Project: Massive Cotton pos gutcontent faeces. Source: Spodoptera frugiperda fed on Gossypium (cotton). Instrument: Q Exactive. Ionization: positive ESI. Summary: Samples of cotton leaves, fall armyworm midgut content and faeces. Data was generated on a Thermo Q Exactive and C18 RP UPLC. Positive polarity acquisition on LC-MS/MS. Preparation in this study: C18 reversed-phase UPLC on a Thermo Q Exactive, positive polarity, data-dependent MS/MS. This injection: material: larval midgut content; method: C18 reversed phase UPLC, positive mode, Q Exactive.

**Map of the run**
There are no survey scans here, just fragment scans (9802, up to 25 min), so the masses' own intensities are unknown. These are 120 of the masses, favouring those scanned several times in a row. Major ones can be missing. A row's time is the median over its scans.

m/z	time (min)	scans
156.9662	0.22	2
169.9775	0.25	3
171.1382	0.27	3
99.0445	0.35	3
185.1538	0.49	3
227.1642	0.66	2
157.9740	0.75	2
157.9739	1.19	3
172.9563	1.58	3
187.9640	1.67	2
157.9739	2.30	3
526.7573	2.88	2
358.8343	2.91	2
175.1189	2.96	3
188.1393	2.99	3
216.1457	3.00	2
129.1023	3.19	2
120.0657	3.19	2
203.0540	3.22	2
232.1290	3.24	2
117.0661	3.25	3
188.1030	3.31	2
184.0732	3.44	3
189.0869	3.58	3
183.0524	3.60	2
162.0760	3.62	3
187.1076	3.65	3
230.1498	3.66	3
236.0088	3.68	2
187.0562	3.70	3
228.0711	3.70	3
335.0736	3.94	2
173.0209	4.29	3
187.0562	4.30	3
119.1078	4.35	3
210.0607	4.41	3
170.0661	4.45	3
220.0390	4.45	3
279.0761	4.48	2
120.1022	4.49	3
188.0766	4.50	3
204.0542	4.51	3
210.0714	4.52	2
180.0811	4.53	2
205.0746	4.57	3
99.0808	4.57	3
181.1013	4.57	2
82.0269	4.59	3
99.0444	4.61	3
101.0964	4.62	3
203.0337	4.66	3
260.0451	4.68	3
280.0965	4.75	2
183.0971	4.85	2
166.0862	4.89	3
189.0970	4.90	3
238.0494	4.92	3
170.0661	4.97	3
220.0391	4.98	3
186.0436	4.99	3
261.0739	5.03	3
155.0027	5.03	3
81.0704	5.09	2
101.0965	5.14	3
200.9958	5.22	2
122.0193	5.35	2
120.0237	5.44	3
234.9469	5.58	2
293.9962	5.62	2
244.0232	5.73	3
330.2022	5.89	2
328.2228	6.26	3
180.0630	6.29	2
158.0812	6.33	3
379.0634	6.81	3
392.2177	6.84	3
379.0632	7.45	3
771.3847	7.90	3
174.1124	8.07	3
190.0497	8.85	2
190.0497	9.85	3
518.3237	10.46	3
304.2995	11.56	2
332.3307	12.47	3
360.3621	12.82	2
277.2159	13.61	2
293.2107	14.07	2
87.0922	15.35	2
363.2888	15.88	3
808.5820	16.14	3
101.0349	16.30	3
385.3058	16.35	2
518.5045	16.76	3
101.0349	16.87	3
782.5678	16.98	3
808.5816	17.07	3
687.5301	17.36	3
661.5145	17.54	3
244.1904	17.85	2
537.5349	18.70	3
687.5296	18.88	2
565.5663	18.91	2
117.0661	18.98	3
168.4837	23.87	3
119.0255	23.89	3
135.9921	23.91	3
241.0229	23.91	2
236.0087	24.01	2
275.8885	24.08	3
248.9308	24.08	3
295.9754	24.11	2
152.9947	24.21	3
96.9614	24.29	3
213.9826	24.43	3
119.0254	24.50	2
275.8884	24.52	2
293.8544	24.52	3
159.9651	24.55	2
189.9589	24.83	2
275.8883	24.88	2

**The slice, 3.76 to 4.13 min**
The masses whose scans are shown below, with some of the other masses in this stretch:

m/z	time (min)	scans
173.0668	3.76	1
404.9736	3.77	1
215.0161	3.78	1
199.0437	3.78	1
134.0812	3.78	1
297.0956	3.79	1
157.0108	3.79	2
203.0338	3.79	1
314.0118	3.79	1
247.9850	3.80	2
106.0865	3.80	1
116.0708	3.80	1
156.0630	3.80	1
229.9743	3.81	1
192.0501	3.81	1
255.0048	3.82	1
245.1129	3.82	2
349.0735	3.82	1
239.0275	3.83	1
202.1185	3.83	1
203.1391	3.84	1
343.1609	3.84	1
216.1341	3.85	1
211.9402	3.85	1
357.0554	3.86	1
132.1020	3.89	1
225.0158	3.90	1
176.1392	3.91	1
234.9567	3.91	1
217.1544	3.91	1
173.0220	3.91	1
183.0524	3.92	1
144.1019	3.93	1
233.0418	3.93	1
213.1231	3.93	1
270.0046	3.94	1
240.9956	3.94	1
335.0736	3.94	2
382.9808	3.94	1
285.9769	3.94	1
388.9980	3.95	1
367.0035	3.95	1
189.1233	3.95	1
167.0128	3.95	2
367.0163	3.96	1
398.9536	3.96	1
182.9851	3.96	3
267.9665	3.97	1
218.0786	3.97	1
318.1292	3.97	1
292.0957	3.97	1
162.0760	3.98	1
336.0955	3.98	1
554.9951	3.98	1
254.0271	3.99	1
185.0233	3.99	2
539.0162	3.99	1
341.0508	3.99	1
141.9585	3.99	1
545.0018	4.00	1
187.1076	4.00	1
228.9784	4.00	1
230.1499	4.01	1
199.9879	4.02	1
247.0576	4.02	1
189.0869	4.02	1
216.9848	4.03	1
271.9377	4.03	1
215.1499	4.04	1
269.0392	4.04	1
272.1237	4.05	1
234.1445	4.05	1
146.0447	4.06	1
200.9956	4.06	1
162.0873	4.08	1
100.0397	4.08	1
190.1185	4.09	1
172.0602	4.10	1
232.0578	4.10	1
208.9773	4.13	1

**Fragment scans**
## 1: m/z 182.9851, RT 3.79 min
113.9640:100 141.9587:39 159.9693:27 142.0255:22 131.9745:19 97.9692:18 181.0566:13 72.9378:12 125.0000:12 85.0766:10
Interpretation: Reads as inorganic or metal-containing ion.

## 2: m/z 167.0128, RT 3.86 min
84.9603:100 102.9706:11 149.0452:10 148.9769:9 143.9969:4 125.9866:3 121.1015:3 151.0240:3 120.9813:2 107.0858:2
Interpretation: Reads as calcium adduct ion (CaC5H7N2O2+).

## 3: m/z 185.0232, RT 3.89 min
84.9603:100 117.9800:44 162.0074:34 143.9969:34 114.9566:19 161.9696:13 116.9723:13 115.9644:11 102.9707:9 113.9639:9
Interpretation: Reads as inorganic or metal-containing ion.

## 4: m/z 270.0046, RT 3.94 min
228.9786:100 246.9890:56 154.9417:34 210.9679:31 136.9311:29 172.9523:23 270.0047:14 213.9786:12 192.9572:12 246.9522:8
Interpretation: Reads as inorganic or metal-containing ion.

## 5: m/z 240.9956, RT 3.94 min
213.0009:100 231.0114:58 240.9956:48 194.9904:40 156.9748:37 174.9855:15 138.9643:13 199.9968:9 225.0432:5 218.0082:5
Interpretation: Losses from the precursor: CO to 213.0009, CH2O2 to 194.9904. Formula: undetermined. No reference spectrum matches.

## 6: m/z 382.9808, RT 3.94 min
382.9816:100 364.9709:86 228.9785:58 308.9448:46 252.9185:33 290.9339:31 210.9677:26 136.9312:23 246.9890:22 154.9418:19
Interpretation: Reads as inorganic or metal-containing ion.

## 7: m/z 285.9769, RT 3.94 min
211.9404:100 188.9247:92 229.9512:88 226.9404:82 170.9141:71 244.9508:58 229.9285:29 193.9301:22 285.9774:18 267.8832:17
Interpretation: Reads as inorganic or metal-containing ion.

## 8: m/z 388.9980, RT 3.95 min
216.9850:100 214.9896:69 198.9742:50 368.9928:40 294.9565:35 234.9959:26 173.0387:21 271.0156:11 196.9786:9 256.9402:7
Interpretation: Reads as inorganic or metal-containing ion.

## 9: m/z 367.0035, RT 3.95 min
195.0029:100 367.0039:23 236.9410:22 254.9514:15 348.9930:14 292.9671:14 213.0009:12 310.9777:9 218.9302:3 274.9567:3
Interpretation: Losses from the precursor: H2O to 348.9930. Formula candidates: C9H13NaO12P+, score 0.66. The first would be C9H13O12P as [M+Na]+. Assuming C9H13NaO12P+: peaks explained: 348.9930 C9H11NaO11P+, 310.9777 C6H9NaO11P+, 292.9671 C6H7NaO10P+, 254.9514 C3H5NaO10P+, 236.9410 C3H3NaO9P+, 213.0009 C6H6NaO7+, 195.0029 C3H9NaO6P+. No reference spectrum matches.

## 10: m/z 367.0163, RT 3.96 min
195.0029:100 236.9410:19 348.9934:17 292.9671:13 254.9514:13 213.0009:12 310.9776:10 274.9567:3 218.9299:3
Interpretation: Ion formula probably C6H18NaO12P2+.
Assigned peaks:
- 195.0029 = C3H9NaO6P+ (C3H9O6P lost)

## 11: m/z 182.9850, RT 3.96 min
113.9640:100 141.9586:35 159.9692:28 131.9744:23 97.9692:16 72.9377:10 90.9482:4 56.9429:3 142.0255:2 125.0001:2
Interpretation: Reads as inorganic or metal-containing ion.

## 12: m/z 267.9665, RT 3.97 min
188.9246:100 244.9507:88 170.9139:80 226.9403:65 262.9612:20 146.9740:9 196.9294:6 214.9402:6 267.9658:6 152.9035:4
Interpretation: Reads as inorganic or metal-containing ion.

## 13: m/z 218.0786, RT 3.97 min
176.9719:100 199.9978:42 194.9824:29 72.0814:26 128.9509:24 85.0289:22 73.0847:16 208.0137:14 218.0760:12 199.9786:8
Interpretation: Ion formula probably C10H13NNaO3+. Another ion of the same compound would help confirm this. Much of the strong signal is not assigned to this ion.

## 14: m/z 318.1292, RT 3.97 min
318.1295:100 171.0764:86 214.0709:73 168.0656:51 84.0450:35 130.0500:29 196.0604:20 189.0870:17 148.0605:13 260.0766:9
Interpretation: Likely formula C12H19N3O7 ([M+H]+, ion C12H20N3O7+). Likely class: Carboxylic acids and derivatives.
Assigned peaks:
- 84.0450 = C4H6NO+
- 130.0500 = C5H8NO3+ (C7H12N2O4 lost)
- 148.0605 = C5H10NO4+ (C7H10N2O3 lost)
- 168.0656 = C8H10NO3+ (C4H10N2O4 lost)
- 171.0764 = C7H11N2O3+ (C5H9NO4 lost)
- 189.0870 = C7H13N2O4+ (C5H7NO3 lost)
- 196.0604 = C9H10NO4+ (C3H10N2O3 lost)
- 214.0709 = C9H12NO5+ (C3H8N2O2 lost)
- 260.0766 = C10H14NO7+ (C2H6N2 lost)
- 318.1295 = precursor

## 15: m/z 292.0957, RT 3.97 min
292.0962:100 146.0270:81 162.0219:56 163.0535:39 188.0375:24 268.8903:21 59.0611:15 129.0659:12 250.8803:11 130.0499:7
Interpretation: Losses from the precursor: C5H7NO3 to 163.0535. By mass alone: 130.0499 C5H8NO3+, 129.0659 C5H9N2O2+. Formula: undetermined. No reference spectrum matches.

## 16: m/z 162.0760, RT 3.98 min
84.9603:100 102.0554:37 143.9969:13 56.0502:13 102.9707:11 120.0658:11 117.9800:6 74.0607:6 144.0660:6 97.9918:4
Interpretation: Likely formula C6H11NO4 ([M+H]+, ion C6H12NO4+). Much of the strong signal is not assigned to this ion.

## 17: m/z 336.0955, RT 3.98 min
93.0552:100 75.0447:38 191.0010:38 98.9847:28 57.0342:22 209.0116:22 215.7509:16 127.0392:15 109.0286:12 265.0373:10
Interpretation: [M+NH4]+ of C9H18O10S; a weak lead is O=S(=O)(O)CC1OC(OCC(O)CO)C(O)C(O)C1O or something close to it. Likely class: Glycerolipids.
Assigned peaks:
- 57.0342 = C3H5O+
- 75.0447 = C3H7O2+
- 93.0552 = C3H9O3+
- 109.0286 = C6H5O2+
- 127.0392 = C6H7O3+
- 191.0010 = C6H7O5S+
- 209.0116 = C6H9O6S+

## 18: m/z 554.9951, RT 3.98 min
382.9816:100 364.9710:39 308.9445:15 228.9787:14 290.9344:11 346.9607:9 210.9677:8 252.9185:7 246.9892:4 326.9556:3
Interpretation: Reads as inorganic or metal-containing ion.

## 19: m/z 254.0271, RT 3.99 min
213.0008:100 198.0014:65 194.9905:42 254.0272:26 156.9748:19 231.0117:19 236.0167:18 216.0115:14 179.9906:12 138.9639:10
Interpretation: Losses from the precursor: H2O to 236.0167. Formula candidates: C8H9NNaO7+, score 0.71; C14H8NO2S+, score 0.28. The first would be C8H9NO7 as [M+Na]+. Assuming C8H9NNaO7+: fragment formulas: 236.0167 C8H7NNaO6+, 216.0115 C5H7NNaO7+, 213.0008 C6H6NaO7+, 198.0014 C5H5NNaO6+, 194.9905 C6H4NaO6+, 179.9906 C5H3NNaO5+, 156.9748 C3H2NaO6+, 138.9639 C3NaO5+. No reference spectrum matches.

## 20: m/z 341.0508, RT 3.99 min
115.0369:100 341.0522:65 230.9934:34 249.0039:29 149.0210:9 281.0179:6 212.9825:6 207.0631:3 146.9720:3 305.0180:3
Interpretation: Appears at about the same time as scan 17, and together they fit one molecule, C9H18O10S, as [M+NH4]+ there and [M+Na]+ here. Likely O=S(=O)(O)CC1OC(OCC(O)CO)C(O)C(O)C1O or a close isomer (C9H18O10S, [M+Na]+). Likely class: Glycerolipids.
Assigned peaks:
- 115.0369 = C3H8NaO3+
- 249.0039 = C6H10NaO7S+ (C3H8O3 lost)
- 341.0522 = precursor

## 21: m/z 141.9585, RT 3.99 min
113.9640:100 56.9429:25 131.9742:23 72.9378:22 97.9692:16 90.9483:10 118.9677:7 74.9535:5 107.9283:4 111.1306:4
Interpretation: Reads as inorganic or metal-containing ion.

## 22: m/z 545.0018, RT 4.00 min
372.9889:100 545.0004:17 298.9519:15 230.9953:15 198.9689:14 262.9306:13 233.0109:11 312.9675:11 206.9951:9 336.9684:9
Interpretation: Reads as inorganic or metal-containing ion.

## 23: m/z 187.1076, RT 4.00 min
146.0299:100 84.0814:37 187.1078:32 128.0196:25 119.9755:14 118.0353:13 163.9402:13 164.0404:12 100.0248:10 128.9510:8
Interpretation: By mass alone: 84.0814 C5H10N+. Formula: undetermined. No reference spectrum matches.

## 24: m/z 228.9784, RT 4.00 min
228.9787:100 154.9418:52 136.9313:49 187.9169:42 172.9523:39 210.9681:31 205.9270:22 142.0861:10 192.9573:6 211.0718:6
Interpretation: Reads as inorganic or metal-containing ion.

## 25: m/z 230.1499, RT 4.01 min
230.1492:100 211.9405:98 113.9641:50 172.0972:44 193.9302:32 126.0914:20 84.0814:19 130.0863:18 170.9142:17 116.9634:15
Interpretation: Likely formula C10H19N3O3 ([M+H]+, ion C10H20N3O3+).

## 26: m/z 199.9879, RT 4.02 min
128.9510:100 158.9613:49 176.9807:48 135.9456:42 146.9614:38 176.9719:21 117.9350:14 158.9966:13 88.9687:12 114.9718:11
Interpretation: Reads as inorganic or metal-containing ion.

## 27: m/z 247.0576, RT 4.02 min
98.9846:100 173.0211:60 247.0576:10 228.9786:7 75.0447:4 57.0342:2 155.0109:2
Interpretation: [M+H]+ of C6H15O8P, probably glycero-3-phospho-(1'-glycerol), O=P(O)(OCC(O)CO)OCC(O)CO.
Assigned peaks:
- 98.9846 = H4O4P+ (C6H12O4 lost)
- 173.0211 = C3H10O6P+ (C3H6O2 lost)
- 247.0576 = precursor
Ranked candidates for C6H15O8P [M+H]+:
- glycero-3-phospho-(1'-glycerol), O=P(O)(OCC(O)CO)OCC(O)CO: 0.72
- O=P(O)(OCC(O)CO)OC(CO)CO: 0.04
- none of these: 0.24

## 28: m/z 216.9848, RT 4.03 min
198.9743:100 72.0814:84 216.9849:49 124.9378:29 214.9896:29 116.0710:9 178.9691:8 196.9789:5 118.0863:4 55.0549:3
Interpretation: Losses from the precursor: H2O to 198.9743. Formula: undetermined. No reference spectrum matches.

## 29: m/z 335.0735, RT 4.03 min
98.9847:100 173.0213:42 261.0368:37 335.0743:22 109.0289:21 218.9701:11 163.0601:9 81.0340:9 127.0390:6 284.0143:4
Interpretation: Likely formula C9H19O11P ([M+H]+, ion C9H20O11P+).
Assigned peaks:
- 81.0340 = C5H5O+
- 98.9847 = H4O4P+
- 109.0289 = C6H5O2+
- 127.0390 = C6H7O3+
- 163.0601 = C6H11O5+ (C3H9O6P lost)
- 173.0213 = C3H10O6P+ (C6H10O5 lost)
- 218.9701 = C6H4O7P+
- 261.0368 = C6H14O9P+ (C3H6O2 lost)
- 335.0743 = precursor
Ranked candidates for C9H19O11P [M+H]+:
- Glycerylphosphoinositol, O=P(O)(OCC(O)CO)OC1C(O)C(O)C(O)C(O)C1O: 0.39
- O=P(O)(OCC(O)CO)OC1OC(CO)C(O)C(O)C1O: 0.04
- O=P(O)(OC(CO)CO)OC1C(O)C(O)C(O)C(O)C1O (in silico): 0.03
- none of these: 0.54

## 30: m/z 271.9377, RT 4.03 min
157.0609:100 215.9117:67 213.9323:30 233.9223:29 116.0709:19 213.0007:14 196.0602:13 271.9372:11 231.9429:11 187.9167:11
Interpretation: Reads as inorganic or metal-containing ion.

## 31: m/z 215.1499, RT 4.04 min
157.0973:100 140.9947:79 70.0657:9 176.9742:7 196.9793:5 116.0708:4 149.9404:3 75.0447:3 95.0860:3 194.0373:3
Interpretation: By mass alone: 157.0973 C7H13N2O2+, 70.0657 C4H8N+. Formula: undetermined. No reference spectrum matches.

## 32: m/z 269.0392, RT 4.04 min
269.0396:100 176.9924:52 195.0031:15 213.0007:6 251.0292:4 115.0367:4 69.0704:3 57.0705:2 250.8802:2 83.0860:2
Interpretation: Comes out with scan 27, and the two masses fit one molecule, C6H15O8P, as [M+H]+ there and [M+Na]+ here. That would make the ion C6H15NaO8P+.
Assigned peaks:
- 69.0704 = C5H9+
- 115.0367 = C3H8NaO3+ (C3H7O5P lost)
- 176.9924 = C3H7NaO5P+ (C3H8O3 lost)
- 195.0031 = C3H9NaO6P+ (C3H6O2 lost)
- 251.0292 = C6H13NaO7P+ (H2O lost)
- 269.0396 = precursor
Ranked candidates for C6H15O8P [M+Na]+:
- glycero-3-phospho-(1'-glycerol), O=P(O)(OCC(O)CO)OCC(O)CO: 0.51
- bis(1,3-dihydroxypropan-2-yl) hydrogen phosphate, O=P(O)(OC(CO)CO)OC(CO)CO: 0.07
- O=P(O)(OCC(O)CO)OC(CO)CO: 0.04
- none of these: 0.38

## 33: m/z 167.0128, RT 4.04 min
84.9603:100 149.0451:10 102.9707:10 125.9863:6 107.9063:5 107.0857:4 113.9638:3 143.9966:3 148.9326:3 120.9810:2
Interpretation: Reads as inorganic or metal-containing ion. This scan alone may not settle the call.

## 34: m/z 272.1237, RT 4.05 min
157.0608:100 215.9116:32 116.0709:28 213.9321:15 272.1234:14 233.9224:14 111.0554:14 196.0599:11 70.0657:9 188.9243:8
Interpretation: Likely formula C11H17N3O5 ([M+H]+, ion C11H18N3O5+).
Assigned peaks:
- 70.0657 = C4H8N+
- 111.0554 = C5H7N2O+ (C6H11NO4 lost)
- 116.0709 = C5H10NO2+ (C6H8N2O3 lost)
- 157.0608 = C6H9N2O3+ (C5H9NO2 lost)
- 272.1234 = precursor

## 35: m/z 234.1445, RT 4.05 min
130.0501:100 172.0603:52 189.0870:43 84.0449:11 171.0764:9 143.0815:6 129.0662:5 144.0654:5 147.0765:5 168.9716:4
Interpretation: Composition C9H20N3O4+; not identified further.
Assigned peaks:
- 84.0449 = C4H6NO+ (C5H14N2O3 lost)
- 129.0662 = C5H9N2O2+ (C4H11NO2 lost)
- 130.0501 = C5H8NO3+ (C4H12N2O lost)
- 143.0815 = C6H11N2O2+ (C3H9NO2 lost)
- 144.0654 = C6H10NO3+ (C3H10N2O lost)
- 147.0765 = C5H11N2O3+ (C4H9NO lost)
- 171.0764 = C7H11N2O3+
- 189.0870 = C7H13N2O4+ (C2H7N lost)

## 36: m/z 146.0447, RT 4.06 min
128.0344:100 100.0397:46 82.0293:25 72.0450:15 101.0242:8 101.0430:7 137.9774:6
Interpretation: Composition C5H8NO4+; not identified further.
Assigned peaks:
- 72.0450 = C3H6NO+ (C2H2O3 lost)
- 82.0293 = C4H4NO+ (CH2O2 + H2O lost)
- 100.0397 = C4H6NO2+ (CH2O2 lost)
- 101.0242 = C4H5O3+ (CH3NO lost)
- 128.0344 = C5H6NO3+ (H2O lost)
Ranked candidates for C5H7NO4 [M+H]+:
- 2-iminopentanedioic acid, N=C(CCC(=O)O)C(=O)O: 0.13
- none of these: 0.87

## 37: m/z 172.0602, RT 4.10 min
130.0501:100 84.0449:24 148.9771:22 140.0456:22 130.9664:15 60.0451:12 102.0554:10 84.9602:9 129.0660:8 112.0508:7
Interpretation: Composition C7H10NO4+; not identified further. Possibly formed in the source.
Assigned peaks:
- 60.0451 = C2H6NO+ (C5H4O3 lost)
- 84.0449 = C4H6NO+ (C3H4O3 lost)
- 102.0554 = C4H8NO2+ (C3H2O2 lost)
- 130.0501 = C5H8NO3+ (C2H2O lost)

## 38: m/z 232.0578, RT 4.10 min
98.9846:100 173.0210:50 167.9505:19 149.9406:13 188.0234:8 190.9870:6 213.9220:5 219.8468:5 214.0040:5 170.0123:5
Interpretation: Ion formula probably C10H11NNaO4+. Another ion of the same compound would help confirm this.
Assigned peaks:
- 173.0210 = C8H6NaO3+ (C2H5NO lost)

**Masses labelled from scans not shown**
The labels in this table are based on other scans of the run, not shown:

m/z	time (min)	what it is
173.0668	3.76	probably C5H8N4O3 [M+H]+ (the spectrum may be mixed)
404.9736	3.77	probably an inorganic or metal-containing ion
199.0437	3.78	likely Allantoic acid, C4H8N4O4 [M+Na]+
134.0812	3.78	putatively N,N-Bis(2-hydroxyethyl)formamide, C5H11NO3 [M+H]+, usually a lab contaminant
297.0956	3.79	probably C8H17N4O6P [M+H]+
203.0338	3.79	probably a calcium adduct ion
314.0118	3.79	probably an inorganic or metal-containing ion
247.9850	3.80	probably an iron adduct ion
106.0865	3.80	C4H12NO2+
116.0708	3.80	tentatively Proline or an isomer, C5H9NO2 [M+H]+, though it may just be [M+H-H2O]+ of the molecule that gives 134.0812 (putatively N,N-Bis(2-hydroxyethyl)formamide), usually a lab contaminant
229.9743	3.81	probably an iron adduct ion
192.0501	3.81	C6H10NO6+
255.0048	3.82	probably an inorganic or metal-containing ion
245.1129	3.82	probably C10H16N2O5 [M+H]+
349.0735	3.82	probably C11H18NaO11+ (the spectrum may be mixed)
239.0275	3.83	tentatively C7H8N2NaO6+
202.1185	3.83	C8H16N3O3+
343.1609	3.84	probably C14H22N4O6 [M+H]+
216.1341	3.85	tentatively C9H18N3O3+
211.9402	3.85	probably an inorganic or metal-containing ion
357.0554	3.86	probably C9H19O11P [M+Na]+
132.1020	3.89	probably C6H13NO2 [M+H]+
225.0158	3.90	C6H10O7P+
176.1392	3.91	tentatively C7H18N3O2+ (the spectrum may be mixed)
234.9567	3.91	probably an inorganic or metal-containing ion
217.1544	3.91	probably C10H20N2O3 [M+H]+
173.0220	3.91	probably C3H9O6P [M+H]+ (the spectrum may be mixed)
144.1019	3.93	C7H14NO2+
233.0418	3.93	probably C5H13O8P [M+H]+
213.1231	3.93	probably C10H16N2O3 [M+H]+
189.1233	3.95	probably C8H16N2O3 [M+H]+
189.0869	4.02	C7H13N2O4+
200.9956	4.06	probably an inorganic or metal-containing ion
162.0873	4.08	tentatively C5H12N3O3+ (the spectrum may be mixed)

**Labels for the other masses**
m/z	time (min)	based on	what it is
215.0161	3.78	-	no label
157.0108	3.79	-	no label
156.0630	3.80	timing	probably [M+Na]+ of the molecule that gives 134.0812 (putatively N,N-Bis(2-hydroxyethyl)formamide), usually a lab contaminant
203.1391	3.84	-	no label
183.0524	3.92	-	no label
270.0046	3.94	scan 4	probably an inorganic or metal-containing ion
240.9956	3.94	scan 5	no label
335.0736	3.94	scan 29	probably C9H19O11P [M+H]+
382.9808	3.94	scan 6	probably an inorganic or metal-containing ion
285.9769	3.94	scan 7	probably an inorganic or metal-containing ion
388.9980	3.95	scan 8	probably an inorganic or metal-containing ion
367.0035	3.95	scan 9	no label
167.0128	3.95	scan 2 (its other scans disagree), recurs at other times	probably a calcium adduct ion (perhaps background, or a peak's tail)
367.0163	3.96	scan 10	tentatively C6H18NaO12P2+
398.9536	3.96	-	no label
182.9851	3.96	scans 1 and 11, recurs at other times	probably an inorganic or metal-containing ion (perhaps background, or a peak's tail)
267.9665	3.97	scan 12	probably an inorganic or metal-containing ion
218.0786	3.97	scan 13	tentatively C10H13NNaO3+ (the spectrum may be mixed)
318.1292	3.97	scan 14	probably C12H19N3O7 [M+H]+
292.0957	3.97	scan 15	no label
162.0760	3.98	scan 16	probably C6H11NO4 [M+H]+ (the spectrum may be mixed)
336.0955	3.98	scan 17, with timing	probably [M+NH4]+ of the molecule that gives 341.0508 (likely O=S(=O)(O)CC1OC(OCC(O)CO)C(O)C(O)C1O or an isomer)
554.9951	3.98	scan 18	probably an inorganic or metal-containing ion
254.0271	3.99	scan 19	no label
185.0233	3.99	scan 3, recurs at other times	probably an inorganic or metal-containing ion (perhaps background, or a peak's tail)
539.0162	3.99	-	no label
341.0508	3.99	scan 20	likely O=S(=O)(O)CC1OC(OCC(O)CO)C(O)C(O)C1O or an isomer, C9H18O10S [M+Na]+
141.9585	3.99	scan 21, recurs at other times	probably an inorganic or metal-containing ion (perhaps background, or a peak's tail)
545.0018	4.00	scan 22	probably an inorganic or metal-containing ion
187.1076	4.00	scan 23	no label
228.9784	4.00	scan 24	probably an inorganic or metal-containing ion
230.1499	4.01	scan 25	probably C10H19N3O3 [M+H]+
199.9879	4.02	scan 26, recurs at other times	probably an inorganic or metal-containing ion (perhaps background, or a peak's tail)
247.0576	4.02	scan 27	likely glycero-3-phospho-(1'-glycerol), C6H15O8P [M+H]+
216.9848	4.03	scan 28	no label
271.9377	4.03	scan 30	probably an inorganic or metal-containing ion
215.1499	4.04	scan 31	no label
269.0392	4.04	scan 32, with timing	probably [M+Na]+ of the molecule that gives 247.0576 (likely glycero-3-phospho-(1'-glycerol))
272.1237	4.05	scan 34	probably C11H17N3O5 [M+H]+
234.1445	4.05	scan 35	C9H20N3O4+
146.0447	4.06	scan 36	C5H8NO4+
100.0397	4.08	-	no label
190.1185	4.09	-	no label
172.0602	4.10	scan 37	C7H10NO4+
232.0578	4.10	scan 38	tentatively C10H11NNaO4+
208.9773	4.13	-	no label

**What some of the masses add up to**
- At 3.78 min, 2 masses probably come from one molecule, putatively N,N-Bis(2-hydroxyethyl)formamide (C5H11NO3), usually a lab contaminant: 134.0812 [M+H]+ and 156.0630 [M+Na]+.
- At 3.99 min, 2 masses probably come from one molecule, likely O=S(=O)(O)CC1OC(OCC(O)CO)C(O)C(O)C1O or an isomer (C9H18O10S): 341.0508 [M+Na]+ and 336.0955 [M+NH4]+.
- At 4.02 min, 2 masses probably come from one molecule, likely glycero-3-phospho-(1'-glycerol) (C6H15O8P): 247.0576 [M+H]+ and 269.0392 [M+Na]+.